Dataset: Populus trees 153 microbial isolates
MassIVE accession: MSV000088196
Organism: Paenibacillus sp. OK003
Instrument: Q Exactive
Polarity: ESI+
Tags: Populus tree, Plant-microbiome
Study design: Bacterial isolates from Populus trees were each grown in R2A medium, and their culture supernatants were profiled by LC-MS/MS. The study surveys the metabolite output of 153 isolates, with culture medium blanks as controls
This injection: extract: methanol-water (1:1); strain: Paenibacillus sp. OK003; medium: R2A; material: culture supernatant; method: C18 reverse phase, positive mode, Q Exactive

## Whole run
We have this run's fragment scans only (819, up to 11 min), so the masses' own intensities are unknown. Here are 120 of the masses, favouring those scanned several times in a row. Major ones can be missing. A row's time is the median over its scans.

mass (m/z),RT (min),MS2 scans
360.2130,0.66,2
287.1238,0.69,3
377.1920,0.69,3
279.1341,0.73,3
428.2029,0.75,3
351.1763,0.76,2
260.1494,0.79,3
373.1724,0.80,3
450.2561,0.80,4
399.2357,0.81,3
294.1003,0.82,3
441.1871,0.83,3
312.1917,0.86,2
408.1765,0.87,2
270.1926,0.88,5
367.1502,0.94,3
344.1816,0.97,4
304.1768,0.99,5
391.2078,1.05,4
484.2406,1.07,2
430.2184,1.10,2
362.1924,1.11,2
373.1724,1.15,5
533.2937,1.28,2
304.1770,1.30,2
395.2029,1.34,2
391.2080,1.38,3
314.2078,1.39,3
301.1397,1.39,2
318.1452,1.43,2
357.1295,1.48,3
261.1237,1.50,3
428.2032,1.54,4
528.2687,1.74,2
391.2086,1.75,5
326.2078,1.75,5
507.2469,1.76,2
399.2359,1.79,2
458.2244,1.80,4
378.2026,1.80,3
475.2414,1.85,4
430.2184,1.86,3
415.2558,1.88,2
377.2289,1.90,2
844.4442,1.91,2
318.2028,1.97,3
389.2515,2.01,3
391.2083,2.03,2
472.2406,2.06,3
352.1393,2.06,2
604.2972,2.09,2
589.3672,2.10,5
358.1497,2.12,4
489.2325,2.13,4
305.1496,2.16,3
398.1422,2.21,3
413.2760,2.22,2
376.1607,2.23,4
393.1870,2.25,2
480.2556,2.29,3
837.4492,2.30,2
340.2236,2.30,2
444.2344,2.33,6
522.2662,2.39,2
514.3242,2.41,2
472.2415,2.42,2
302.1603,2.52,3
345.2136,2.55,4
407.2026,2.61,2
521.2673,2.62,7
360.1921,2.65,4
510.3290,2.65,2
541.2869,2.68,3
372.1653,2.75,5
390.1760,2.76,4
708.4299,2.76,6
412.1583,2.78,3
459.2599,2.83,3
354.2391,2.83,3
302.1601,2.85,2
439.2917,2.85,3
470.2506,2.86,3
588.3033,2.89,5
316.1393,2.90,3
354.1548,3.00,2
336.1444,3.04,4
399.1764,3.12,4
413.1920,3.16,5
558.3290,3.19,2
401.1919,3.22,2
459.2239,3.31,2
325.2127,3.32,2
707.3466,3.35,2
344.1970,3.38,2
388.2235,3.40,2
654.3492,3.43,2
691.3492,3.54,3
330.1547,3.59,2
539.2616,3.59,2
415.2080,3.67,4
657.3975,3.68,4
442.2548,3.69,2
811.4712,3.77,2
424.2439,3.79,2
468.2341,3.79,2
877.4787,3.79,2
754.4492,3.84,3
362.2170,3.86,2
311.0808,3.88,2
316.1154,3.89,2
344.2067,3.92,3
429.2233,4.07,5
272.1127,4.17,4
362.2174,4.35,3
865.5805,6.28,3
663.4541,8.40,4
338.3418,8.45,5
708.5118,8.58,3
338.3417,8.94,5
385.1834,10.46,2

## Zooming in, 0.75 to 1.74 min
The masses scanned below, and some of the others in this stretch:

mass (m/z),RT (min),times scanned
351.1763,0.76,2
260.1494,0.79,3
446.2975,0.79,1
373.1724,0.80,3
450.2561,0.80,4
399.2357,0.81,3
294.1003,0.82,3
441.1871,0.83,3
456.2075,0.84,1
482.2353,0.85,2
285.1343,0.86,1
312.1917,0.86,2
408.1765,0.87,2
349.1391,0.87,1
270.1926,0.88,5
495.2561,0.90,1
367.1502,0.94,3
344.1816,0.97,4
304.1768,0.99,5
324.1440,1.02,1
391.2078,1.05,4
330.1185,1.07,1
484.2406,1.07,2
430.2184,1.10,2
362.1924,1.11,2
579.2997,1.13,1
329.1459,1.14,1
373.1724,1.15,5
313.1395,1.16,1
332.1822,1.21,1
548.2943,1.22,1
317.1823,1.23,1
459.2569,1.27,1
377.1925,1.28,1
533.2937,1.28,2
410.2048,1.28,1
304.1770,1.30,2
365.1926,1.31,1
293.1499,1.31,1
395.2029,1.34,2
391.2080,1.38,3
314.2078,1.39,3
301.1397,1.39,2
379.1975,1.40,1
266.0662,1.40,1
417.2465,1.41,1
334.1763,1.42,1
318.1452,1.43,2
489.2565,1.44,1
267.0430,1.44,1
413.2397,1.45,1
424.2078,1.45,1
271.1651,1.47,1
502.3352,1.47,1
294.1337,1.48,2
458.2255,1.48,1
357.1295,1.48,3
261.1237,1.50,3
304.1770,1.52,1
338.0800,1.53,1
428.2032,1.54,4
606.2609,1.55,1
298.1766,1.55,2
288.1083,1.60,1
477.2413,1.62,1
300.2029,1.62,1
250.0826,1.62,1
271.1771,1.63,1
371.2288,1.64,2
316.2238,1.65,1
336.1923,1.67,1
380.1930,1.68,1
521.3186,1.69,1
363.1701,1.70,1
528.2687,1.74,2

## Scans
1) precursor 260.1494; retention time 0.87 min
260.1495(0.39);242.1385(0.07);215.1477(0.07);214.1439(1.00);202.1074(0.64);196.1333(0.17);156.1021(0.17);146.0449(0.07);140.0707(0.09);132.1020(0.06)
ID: Ion C12H22NO5+, likely [M+H]+ of C12H21NO5; structure open. Confidence 0.99.
Fragment ions: 260.1495 = precursor; 242.1385 = C12H20NO4+; 214.1439 = C11H20NO3+; 202.1074 = C9H16NO4+; 196.1333 = C11H18NO2+; 156.1021 = C8H14NO2+; 146.0449 = C5H8NO4+; 140.0707 = C7H10NO2+; 132.1020 = C6H14NO2+
Chance of each structure for C12H21NO5 [M+H]+: CC(=O)CCC(NC(CC(C)C)C(=O)O)C(=O)O (in silico) (11%); something else (89%)

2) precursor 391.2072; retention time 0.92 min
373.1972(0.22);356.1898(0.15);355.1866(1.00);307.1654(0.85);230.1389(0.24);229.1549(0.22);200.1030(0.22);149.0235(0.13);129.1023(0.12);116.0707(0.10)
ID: Ion formula probably C17H31N2O8+. Confidence 0.76.
Fragment ions: 373.1972 = C17H29N2O7+; 355.1866 = C17H27N2O6+; 307.1654 = C16H23N2O4+; 230.1389 = C11H20NO4+; 229.1549 = C11H21N2O3+; 149.0235 = C8H5O3+; 116.0707 = C5H10NO2+

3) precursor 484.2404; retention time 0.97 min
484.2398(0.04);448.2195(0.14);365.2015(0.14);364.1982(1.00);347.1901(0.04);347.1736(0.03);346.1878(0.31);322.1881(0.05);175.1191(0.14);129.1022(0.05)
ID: Ion formula probably C21H34N5O8+. A better scan would help confirm this. Confidence 0.69.
Fragment ions: 484.2398 = precursor; 448.2195 = C21H30N5O6+; 346.1878 = C17H24N5O3+; 322.1881 = C15H24N5O3+; 175.1191 = C6H15N4O2+

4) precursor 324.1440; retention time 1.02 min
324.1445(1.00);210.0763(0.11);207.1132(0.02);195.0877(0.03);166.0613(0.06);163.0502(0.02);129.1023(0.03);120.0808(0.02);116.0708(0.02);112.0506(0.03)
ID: Ion formula probably C16H22NO6+. The call may need more than this one scan.

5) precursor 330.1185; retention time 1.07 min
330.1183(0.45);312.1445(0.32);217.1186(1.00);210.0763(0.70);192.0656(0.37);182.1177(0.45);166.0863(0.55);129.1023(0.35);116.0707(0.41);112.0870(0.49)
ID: Ion C14H20NO8+, likely [M+H]+ of C14H19NO8; structure open. Confidence 0.74.
Fragment ions: 330.1183 = precursor; 210.0763 = C10H12NO4+; 192.0656 = C10H10NO3+; 182.1177 = C10H16NO2+; 166.0863 = C9H12NO2+; 116.0707 = C5H10NO2+

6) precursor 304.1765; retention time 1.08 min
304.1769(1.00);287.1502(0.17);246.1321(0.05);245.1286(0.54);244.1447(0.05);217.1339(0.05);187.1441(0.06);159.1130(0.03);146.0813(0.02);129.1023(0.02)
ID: [M+H]+ of C15H21N5O2; a weak lead is N=C(N)NCCCC1NC(=O)C(Cc2ccccc2)NC1=O or something close to it. Confidence 0.60.
Fragment ions: 304.1769 = precursor; 287.1502 = C15H19N4O2+; 245.1286 = C14H17N2O2+; 244.1447 = C14H18N3O+; 217.1339 = C13H17N2O+; 187.1441 = C9H19N2O2+; 159.1130 = C7H15N2O2+

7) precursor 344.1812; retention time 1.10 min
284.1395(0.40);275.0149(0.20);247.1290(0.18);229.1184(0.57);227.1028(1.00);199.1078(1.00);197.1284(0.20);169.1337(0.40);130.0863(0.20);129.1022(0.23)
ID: [M+H]+ of C15H25N3O6; a weak lead is Pro-Glu-Val, CC(C)C(NC(=O)C(CCC(=O)O)NC(=O)C1CCCN1)C(=O)O or something close to it. Confidence 0.50.
Fragment ions: 247.1290 = C10H19N2O5+; 229.1184 = C10H17N2O4+; 227.1028 = C10H15N2O4+; 199.1078 = C9H15N2O3+; 197.1284 = C10H17N2O2+; 169.1337 = C9H17N2O+; 130.0863 = C6H12NO2+

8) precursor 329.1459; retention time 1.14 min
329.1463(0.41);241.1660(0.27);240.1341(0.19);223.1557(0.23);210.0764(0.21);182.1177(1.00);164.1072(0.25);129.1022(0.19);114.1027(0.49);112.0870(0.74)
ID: Low-mass fragments fit 164.1072 C10H14NO+, 114.1027 C5H12N3+, 112.0870 C5H10N3+. Candidate ion formulas, none certain: C13H21N4O6+ 0.50. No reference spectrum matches.

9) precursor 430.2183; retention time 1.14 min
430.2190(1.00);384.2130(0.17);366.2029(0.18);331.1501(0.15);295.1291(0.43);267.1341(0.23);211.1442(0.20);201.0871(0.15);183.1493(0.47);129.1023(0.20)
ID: Ion formula probably C19H32N3O8+. Confidence 0.57.
Fragment ions: 430.2190 = precursor; 384.2130 = C18H30N3O6+; 366.2029 = C18H28N3O5+; 331.1501 = C14H23N2O7+; 295.1291 = C14H19N2O5+; 267.1341 = C13H19N2O4+; 211.1442 = C11H19N2O2+; 201.0871 = C8H13N2O4+; 183.1493 = C10H19N2O+

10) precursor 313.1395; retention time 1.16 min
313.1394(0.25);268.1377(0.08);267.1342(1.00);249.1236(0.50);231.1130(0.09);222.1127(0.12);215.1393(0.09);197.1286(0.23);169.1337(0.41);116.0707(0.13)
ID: Ion C14H21N2O6+, likely [M+H]+ of C14H20N2O6; structure open. Confidence 0.84. Class: Carboxylic acids and derivatives.
Fragment ions: 313.1394 = precursor; 267.1342 = C13H19N2O4+; 249.1236 = C13H17N2O3+; 231.1130 = C13H15N2O2+; 222.1127 = C12H16NO3+; 215.1393 = C10H19N2O3+; 197.1286 = C10H17N2O2+; 169.1337 = C9H17N2O+; 116.0707 = C5H10NO2+

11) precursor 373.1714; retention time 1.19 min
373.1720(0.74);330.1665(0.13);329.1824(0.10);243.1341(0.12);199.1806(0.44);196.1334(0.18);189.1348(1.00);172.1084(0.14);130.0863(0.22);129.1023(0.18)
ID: Mass differences fit HNCO to 330.1665, CO2 to 329.1824. Low-mass fragments fit 172.1084 C7H14N3O2+, 130.0863 C6H12NO2+. Candidate ion formulas, none certain: C15H25N4O7+ 0.17. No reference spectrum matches.

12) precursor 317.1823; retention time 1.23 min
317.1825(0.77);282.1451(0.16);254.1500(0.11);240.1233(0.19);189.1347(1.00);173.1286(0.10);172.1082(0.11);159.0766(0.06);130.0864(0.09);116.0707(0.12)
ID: Ion formula probably C13H25N4O5+. Confidence 0.55.
Fragment ions: 317.1825 = precursor; 282.1451 = C13H20N3O4+; 254.1500 = C12H20N3O3+; 240.1233 = C12H18NO4+; 189.1347 = C7H17N4O2+; 173.1286 = C8H17N2O2+; 172.1082 = C7H14N3O2+; 159.0766 = C6H11N2O3+; 130.0864 = C6H12NO2+; 116.0707 = C5H10NO2+

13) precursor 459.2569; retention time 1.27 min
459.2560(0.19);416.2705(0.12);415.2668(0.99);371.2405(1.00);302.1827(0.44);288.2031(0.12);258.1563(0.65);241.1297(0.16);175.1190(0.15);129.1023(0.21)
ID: Mass differences fit CO2 to 415.2668. Formula: undetermined. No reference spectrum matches.

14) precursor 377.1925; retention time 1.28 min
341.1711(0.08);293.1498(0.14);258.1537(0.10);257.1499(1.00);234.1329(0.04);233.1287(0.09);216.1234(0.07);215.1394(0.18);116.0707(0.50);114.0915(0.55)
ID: Ion C16H29N2O8+, likely [M+H]+ of C16H28N2O8; structure open. A better scan would help confirm this. Confidence 0.81.
Fragment ions: 341.1711 = C16H25N2O6+; 293.1498 = C15H21N2O4+; 257.1499 = C12H21N2O4+; 233.1287 = C13H17N2O2+; 216.1234 = C10H18NO4+; 215.1394 = C10H19N2O3+; 116.0707 = C5H10NO2+; 114.0915 = C6H12NO+

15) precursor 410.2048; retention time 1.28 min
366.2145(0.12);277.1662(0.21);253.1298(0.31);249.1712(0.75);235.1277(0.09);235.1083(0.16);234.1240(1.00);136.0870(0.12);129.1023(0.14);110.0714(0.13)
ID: Mass differences fit CO2 to 366.2145. Low-mass fragments fit 136.0870 C7H10N3+, 110.0714 C5H8N3+. Formula: undetermined. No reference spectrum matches.

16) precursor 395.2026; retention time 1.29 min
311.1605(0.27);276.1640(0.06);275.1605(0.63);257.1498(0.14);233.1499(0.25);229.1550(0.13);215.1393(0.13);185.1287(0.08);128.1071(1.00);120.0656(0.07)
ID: Ion formula probably C16H31N2O9+. Another ion of the same compound would help confirm this. Confidence 0.80.
Fragment ions: 311.1605 = C15H23N2O5+; 275.1605 = C12H23N2O5+; 257.1498 = C12H21N2O4+; 233.1499 = C10H21N2O4+; 229.1550 = C11H21N2O3+; 215.1393 = C10H19N2O3+; 185.1287 = C9H17N2O2+; 128.1071 = C7H14NO+

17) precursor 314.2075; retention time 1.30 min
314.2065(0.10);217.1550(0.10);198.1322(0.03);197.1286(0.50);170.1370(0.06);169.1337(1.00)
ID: Likely Pro-Val-Val, CC(C)C(NC(=O)C(NC(=O)C1CCCN1)C(C)C)C(=O)O or a close isomer (C15H27N3O4, [M+H]+). Confidence 0.79. Class: Polypeptides.
Fragment ions: 314.2065 = precursor; 217.1550 = C10H21N2O3+; 197.1286 = C10H17N2O2+; 169.1337 = C9H17N2O+

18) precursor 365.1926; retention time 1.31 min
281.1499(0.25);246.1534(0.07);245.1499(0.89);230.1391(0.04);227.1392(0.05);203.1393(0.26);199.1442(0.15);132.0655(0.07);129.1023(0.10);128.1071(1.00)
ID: Ion C15H29N2O8+, likely [M+H]+ of C15H28N2O8; structure open. A better scan would help confirm this. Confidence 0.81.
Fragment ions: 281.1499 = C14H21N2O4+; 245.1499 = C11H21N2O4+; 230.1391 = C11H20NO4+; 227.1392 = C11H19N2O3+; 203.1393 = C9H19N2O3+; 199.1442 = C10H19N2O2+; 132.0655 = C5H10NO3+; 128.1071 = C7H14NO+

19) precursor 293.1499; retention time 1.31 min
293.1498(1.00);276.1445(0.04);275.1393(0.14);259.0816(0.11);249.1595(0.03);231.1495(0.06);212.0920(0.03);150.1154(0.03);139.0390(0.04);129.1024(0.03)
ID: Ion C15H21N2O4+, likely [M+H]+ of C15H20N2O4; structure open. Confidence 0.76.
Fragment ions: 293.1498 = precursor; 275.1393 = C15H19N2O3+; 249.1595 = C14H21N2O2+; 231.1495 = C14H19N2O+; 212.0920 = C10H14NO4+; 150.1154 = C9H14N2+•; 139.0390 = C7H7O3+

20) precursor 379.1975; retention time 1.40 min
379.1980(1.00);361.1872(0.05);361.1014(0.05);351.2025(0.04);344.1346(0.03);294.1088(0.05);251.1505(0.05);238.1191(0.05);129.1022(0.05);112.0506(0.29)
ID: Ion formula probably C18H27N4O5+. Confidence 0.69.
Fragment ions: 379.1980 = precursor; 361.1872 = C18H25N4O4+; 351.2025 = C17H27N4O4+; 294.1088 = C13H16N3O5+; 251.1505 = C12H19N4O2+; 238.1191 = C11H16N3O3+; 112.0506 = C4H6N3O+

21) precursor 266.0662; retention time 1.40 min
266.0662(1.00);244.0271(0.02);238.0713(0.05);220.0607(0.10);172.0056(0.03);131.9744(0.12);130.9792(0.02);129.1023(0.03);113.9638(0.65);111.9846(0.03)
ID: The ion is C12H12NO6+. A better scan would help confirm this.

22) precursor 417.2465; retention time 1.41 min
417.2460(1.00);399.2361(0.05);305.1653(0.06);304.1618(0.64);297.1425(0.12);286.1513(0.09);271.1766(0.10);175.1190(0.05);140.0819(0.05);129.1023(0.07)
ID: Ion formula probably C17H33N6O6+. Confidence 0.76.
Fragment ions: 417.2460 = precursor; 399.2361 = C17H31N6O5+; 304.1618 = C11H22N5O5+; 297.1425 = C12H19N5O4+•; 286.1513 = C11H20N5O4+; 271.1766 = C12H23N4O3+; 175.1190 = C6H15N4O2+; 140.0819 = C6H10N3O+

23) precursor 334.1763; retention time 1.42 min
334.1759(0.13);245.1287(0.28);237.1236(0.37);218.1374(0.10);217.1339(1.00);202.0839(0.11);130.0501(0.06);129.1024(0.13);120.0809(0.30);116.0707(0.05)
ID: [M+H]+ of C17H23N3O4; a weak lead is Pro-Phe-Ala, CC(NC(=O)C(Cc1ccccc1)NC(=O)C1CCCN1)C(=O)O or something close to it. Confidence 0.52. Class: Polypeptides.
Fragment ions: 334.1759 = precursor; 245.1287 = C14H17N2O2+; 237.1236 = C12H17N2O3+; 217.1339 = C13H17N2O+; 130.0501 = C5H8NO3+; 116.0707 = C5H10NO2+
Chance of each structure for C17H23N3O4 [M+H]+: Pro-Phe-Ala, CC(NC(=O)C(Cc1ccccc1)NC(=O)C1CCCN1)C(=O)O (34%); something else (66%)

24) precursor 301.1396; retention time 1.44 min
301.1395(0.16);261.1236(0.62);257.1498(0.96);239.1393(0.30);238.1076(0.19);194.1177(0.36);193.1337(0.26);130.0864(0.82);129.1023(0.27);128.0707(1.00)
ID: Ion C13H21N2O6+, likely [M+H]+ of C13H20N2O6; structure open. Confidence 0.89. Class: Carboxylic acids and derivatives.
Fragment ions: 301.1395 = precursor; 257.1498 = C12H21N2O4+; 239.1393 = C12H19N2O3+; 238.1076 = C12H16NO4+; 194.1177 = C11H16NO2+; 193.1337 = C11H17N2O+; 130.0864 = C6H12NO2+; 128.0707 = C6H10NO2+

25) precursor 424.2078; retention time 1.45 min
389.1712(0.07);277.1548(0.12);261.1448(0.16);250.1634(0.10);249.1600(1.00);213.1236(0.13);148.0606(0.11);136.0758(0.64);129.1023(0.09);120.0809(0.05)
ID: Ion C20H30N3O7+, likely [M+H]+ of C20H29N3O7; structure open. Confidence 0.99. Class: Polypeptides.
Fragment ions: 389.1712 = C20H25N2O6+; 277.1548 = C15H21N2O3+; 261.1448 = C11H21N2O5+; 249.1600 = C14H21N2O2+; 213.1236 = C10H17N2O3+; 148.0606 = C5H10NO4+; 136.0758 = C8H10NO+
Chance of each structure for C20H29N3O7 [M+H]+: Tyr-Leu-Glu, CC(C)CC(NC(=O)C(N)Cc1ccc(O)cc1)C(=O)NC(CCC(=O)O)C(=O)O (10%); Leu-Tyr-Glu, CC(C)CC(N)C(=O)NC(Cc1ccc(O)cc1)C(=O)NC(CCC(=O)O)C(=O)O (4%); something else (86%)

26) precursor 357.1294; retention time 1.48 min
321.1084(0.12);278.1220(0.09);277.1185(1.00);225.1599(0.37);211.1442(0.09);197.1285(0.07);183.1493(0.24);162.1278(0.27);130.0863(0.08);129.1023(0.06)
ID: Mass differences fit 2 H2O to 321.1084. Candidate ion formulas, none certain: C15H21N2O8+ 0.69. Top candidate: [M+H]+ of C15H20N2O8. Assuming C15H21N2O8+: peaks explained: 321.1084 C15H17N2O6+, 277.1185 C14H17N2O4+, 225.1599 C12H21N2O2+, 211.1442 C11H19N2O2+, 197.1285 C10H17N2O2+, 162.1278 C11H16N+, 130.0863 C6H12NO2+. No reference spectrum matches.

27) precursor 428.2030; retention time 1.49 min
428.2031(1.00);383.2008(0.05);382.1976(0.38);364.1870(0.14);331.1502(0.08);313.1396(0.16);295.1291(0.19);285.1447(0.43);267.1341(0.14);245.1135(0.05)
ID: Ion C19H30N3O8+, likely [M+H]+ of C19H29N3O8; structure open. Confidence 0.84.
Fragment ions: 428.2031 = precursor; 382.1976 = C18H28N3O6+; 364.1870 = C18H26N3O5+; 331.1502 = C14H23N2O7+; 313.1396 = C14H21N2O6+; 295.1291 = C14H19N2O5+; 285.1447 = C13H21N2O5+; 267.1341 = C13H19N2O4+; 245.1135 = C10H17N2O5+

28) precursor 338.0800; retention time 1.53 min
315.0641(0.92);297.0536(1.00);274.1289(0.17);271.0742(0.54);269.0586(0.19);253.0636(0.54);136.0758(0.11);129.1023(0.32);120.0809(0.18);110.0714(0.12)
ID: Low-mass fragments fit 136.0758 C8H10NO+, 110.0714 C5H8N3+. Formula: undetermined. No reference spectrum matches.

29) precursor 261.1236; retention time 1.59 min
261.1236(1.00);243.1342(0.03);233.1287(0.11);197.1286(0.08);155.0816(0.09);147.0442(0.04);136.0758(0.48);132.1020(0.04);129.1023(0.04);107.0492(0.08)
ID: Likely cyclo(tyrosyl-prolyl), O=C1NC(Cc2ccc(O)cc2)C(=O)N2CCCC12 or a close isomer (C14H16N2O3, [M+H]+). Confidence 0.81. Class: Carboxylic acids and derivatives.
Fragment ions: 261.1236 = precursor; 233.1287 = C13H17N2O2+; 155.0816 = C7H11N2O2+; 147.0442 = C9H7O2+; 136.0758 = C8H10NO+; 107.0492 = C7H7O+

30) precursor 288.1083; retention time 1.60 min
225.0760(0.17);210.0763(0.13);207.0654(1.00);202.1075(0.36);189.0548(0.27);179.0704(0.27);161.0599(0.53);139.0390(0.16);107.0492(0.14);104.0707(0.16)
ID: The ion is C12H18NO7+. Confidence 0.95.
Fragment ions: 225.0760 = C11H13O5+; 210.0763 = C10H12NO4+; 207.0654 = C11H11O4+; 202.1075 = C9H16NO4+; 189.0548 = C11H9O3+; 179.0704 = C10H11O3+; 161.0599 = C10H9O2+; 139.0390 = C7H7O3+; 107.0492 = C7H7O+

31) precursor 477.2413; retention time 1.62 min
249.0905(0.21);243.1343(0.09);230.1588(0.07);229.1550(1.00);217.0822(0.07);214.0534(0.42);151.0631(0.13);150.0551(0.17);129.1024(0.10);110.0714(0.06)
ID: Low-mass fragments fit 110.0714 C5H8N3+. Formula: undetermined. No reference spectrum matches.

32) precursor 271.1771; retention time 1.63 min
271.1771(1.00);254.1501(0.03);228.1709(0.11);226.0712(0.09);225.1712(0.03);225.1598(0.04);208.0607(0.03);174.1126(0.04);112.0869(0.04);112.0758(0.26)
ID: Ion formula probably C12H23N4O3+. Confidence 0.59.
Fragment ions: 271.1771 = precursor; 254.1501 = C12H20N3O3+; 228.1709 = C11H22N3O2+; 225.1712 = C11H21N4O+; 174.1126 = C8H16NO3+; 112.0869 = C5H10N3+; 112.0758 = C6H10NO+

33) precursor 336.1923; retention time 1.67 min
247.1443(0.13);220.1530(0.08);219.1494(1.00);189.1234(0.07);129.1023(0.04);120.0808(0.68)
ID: [M+H]+ of C17H25N3O4; a weak lead is Phe-Val-Ala, CC(NC(=O)C(NC(=O)C(N)Cc1ccccc1)C(C)C)C(=O)O or something close to it. Confidence 0.51.
Fragment ions: 247.1443 = C14H19N2O2+; 219.1494 = C13H19N2O+; 189.1234 = C8H17N2O3+
Chance of each structure for C17H25N3O4 [M+H]+: Phe-Val-Ala, CC(NC(=O)C(NC(=O)C(N)Cc1ccccc1)C(C)C)C(=O)O (35%); something else (65%)

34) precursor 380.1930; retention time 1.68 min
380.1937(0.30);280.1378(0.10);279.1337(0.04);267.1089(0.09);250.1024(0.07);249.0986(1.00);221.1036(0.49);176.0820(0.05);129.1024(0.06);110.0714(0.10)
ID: Ion C17H26N5O5+, likely [M+H]+ of C17H25N5O5; structure open. Confidence 0.86. Class: Polypeptides.
Fragment ions: 380.1937 = precursor; 279.1337 = C14H19N2O4+; 267.1089 = C11H15N4O4+; 249.0986 = C11H13N4O3+; 221.1036 = C10H13N4O2+; 176.0820 = C9H10N3O+; 110.0714 = C5H8N3+

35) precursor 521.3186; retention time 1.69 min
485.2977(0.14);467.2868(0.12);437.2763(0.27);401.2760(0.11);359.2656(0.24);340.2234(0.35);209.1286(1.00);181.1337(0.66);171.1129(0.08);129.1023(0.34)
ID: Ion formula probably C23H45N4O9+. Confidence 0.78.
Fragment ions: 485.2977 = C23H41N4O7+; 467.2868 = C23H39N4O6+; 401.2760 = C19H37N4O5+; 359.2656 = C17H35N4O4+; 340.2234 = C17H30N3O4+; 209.1286 = C11H17N2O2+; 181.1337 = C10H17N2O+; 171.1129 = C8H15N2O2+

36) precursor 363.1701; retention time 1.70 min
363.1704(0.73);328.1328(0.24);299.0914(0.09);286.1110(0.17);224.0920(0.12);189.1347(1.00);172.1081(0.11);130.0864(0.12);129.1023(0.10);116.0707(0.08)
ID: Mass differences fit H2O + NH3 to 328.1328. Candidate ion formulas, none certain: C14H27N4O5S+ 0.60. Top candidate: [M+H]+ of C14H26N4O5S. Assuming C14H27N4O5S+: assigned product ions: 328.1328 C14H22N3O4S+, 286.1110 C13H20NO4S+, 224.0920 C11H14NO4+, 189.1347 C7H17N4O2+, 172.1081 C7H14N3O2+, 130.0864 C6H12NO2+, 116.0707 C5H10NO2+. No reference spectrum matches.

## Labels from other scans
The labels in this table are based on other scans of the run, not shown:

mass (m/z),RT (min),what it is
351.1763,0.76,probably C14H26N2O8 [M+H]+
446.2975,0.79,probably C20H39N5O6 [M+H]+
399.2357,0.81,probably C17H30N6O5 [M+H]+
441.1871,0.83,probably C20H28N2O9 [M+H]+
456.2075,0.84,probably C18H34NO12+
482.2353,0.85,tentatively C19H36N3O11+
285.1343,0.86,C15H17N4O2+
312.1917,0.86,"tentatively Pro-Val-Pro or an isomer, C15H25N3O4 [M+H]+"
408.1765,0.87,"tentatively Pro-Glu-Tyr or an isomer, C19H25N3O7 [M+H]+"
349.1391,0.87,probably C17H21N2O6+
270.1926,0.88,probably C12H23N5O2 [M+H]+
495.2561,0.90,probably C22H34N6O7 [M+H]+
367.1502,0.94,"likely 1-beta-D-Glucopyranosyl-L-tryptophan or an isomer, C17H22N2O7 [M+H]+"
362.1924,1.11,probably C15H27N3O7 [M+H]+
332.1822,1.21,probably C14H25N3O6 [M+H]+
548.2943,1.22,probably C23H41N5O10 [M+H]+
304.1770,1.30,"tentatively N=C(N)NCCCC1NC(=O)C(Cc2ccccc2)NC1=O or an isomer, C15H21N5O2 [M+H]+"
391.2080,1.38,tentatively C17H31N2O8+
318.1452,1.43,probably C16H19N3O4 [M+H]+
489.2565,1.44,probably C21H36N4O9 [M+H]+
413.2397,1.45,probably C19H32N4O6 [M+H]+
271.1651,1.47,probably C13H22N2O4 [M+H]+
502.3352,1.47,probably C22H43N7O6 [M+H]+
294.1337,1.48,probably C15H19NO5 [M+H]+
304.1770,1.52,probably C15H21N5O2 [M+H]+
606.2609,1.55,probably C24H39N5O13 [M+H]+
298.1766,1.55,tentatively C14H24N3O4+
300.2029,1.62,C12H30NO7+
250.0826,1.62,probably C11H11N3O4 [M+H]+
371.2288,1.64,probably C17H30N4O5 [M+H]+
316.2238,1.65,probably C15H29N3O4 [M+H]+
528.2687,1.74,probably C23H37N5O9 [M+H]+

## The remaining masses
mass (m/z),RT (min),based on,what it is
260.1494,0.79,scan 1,probably C12H21NO5 [M+H]+
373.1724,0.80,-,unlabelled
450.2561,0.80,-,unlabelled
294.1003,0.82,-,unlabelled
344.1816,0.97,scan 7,"tentatively Pro-Glu-Val or an isomer, C15H25N3O6 [M+H]+"
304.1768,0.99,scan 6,"tentatively N=C(N)NCCCC1NC(=O)C(Cc2ccccc2)NC1=O or an isomer, C15H21N5O2 [M+H]+"
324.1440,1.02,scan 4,tentatively C16H22NO6+
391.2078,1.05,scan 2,tentatively C17H31N2O8+
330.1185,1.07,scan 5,probably C14H19NO8 [M+H]+
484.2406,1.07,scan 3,tentatively C21H34N5O8+
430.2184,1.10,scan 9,tentatively C19H32N3O8+
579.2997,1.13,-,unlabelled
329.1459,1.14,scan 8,unlabelled
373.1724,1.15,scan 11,unlabelled
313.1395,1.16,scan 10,probably C14H20N2O6 [M+H]+
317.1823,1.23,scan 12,tentatively C13H25N4O5+
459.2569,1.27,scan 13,unlabelled
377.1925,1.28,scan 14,probably C16H28N2O8 [M+H]+
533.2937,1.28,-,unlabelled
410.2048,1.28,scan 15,unlabelled
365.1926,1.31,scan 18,probably C15H28N2O8 [M+H]+
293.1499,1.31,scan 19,probably C15H20N2O4 [M+H]+
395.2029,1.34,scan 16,tentatively C16H31N2O9+
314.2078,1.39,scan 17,"likely Pro-Val-Val or an isomer, C15H27N3O4 [M+H]+"
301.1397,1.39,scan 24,probably C13H20N2O6 [M+H]+
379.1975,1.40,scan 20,tentatively C18H27N4O5+
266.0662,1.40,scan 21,probably C12H12NO6+
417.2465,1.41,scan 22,tentatively C17H33N6O6+
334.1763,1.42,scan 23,"tentatively Pro-Phe-Ala or an isomer, C17H23N3O4 [M+H]+"
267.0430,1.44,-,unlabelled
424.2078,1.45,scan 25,probably C20H29N3O7 [M+H]+
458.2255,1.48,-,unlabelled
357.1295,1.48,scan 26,unlabelled
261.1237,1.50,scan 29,"likely cyclo(tyrosyl-prolyl) or an isomer, C14H16N2O3 [M+H]+"
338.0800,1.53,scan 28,unlabelled
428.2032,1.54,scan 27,probably C19H29N3O8 [M+H]+
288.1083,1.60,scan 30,C12H18NO7+
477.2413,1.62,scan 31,unlabelled
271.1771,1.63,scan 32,tentatively C12H23N4O3+
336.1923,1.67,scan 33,"tentatively Phe-Val-Ala or an isomer, C17H25N3O4 [M+H]+"
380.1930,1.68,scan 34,probably C17H25N5O5 [M+H]+
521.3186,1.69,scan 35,tentatively C23H45N4O9+
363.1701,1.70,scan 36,unlabelled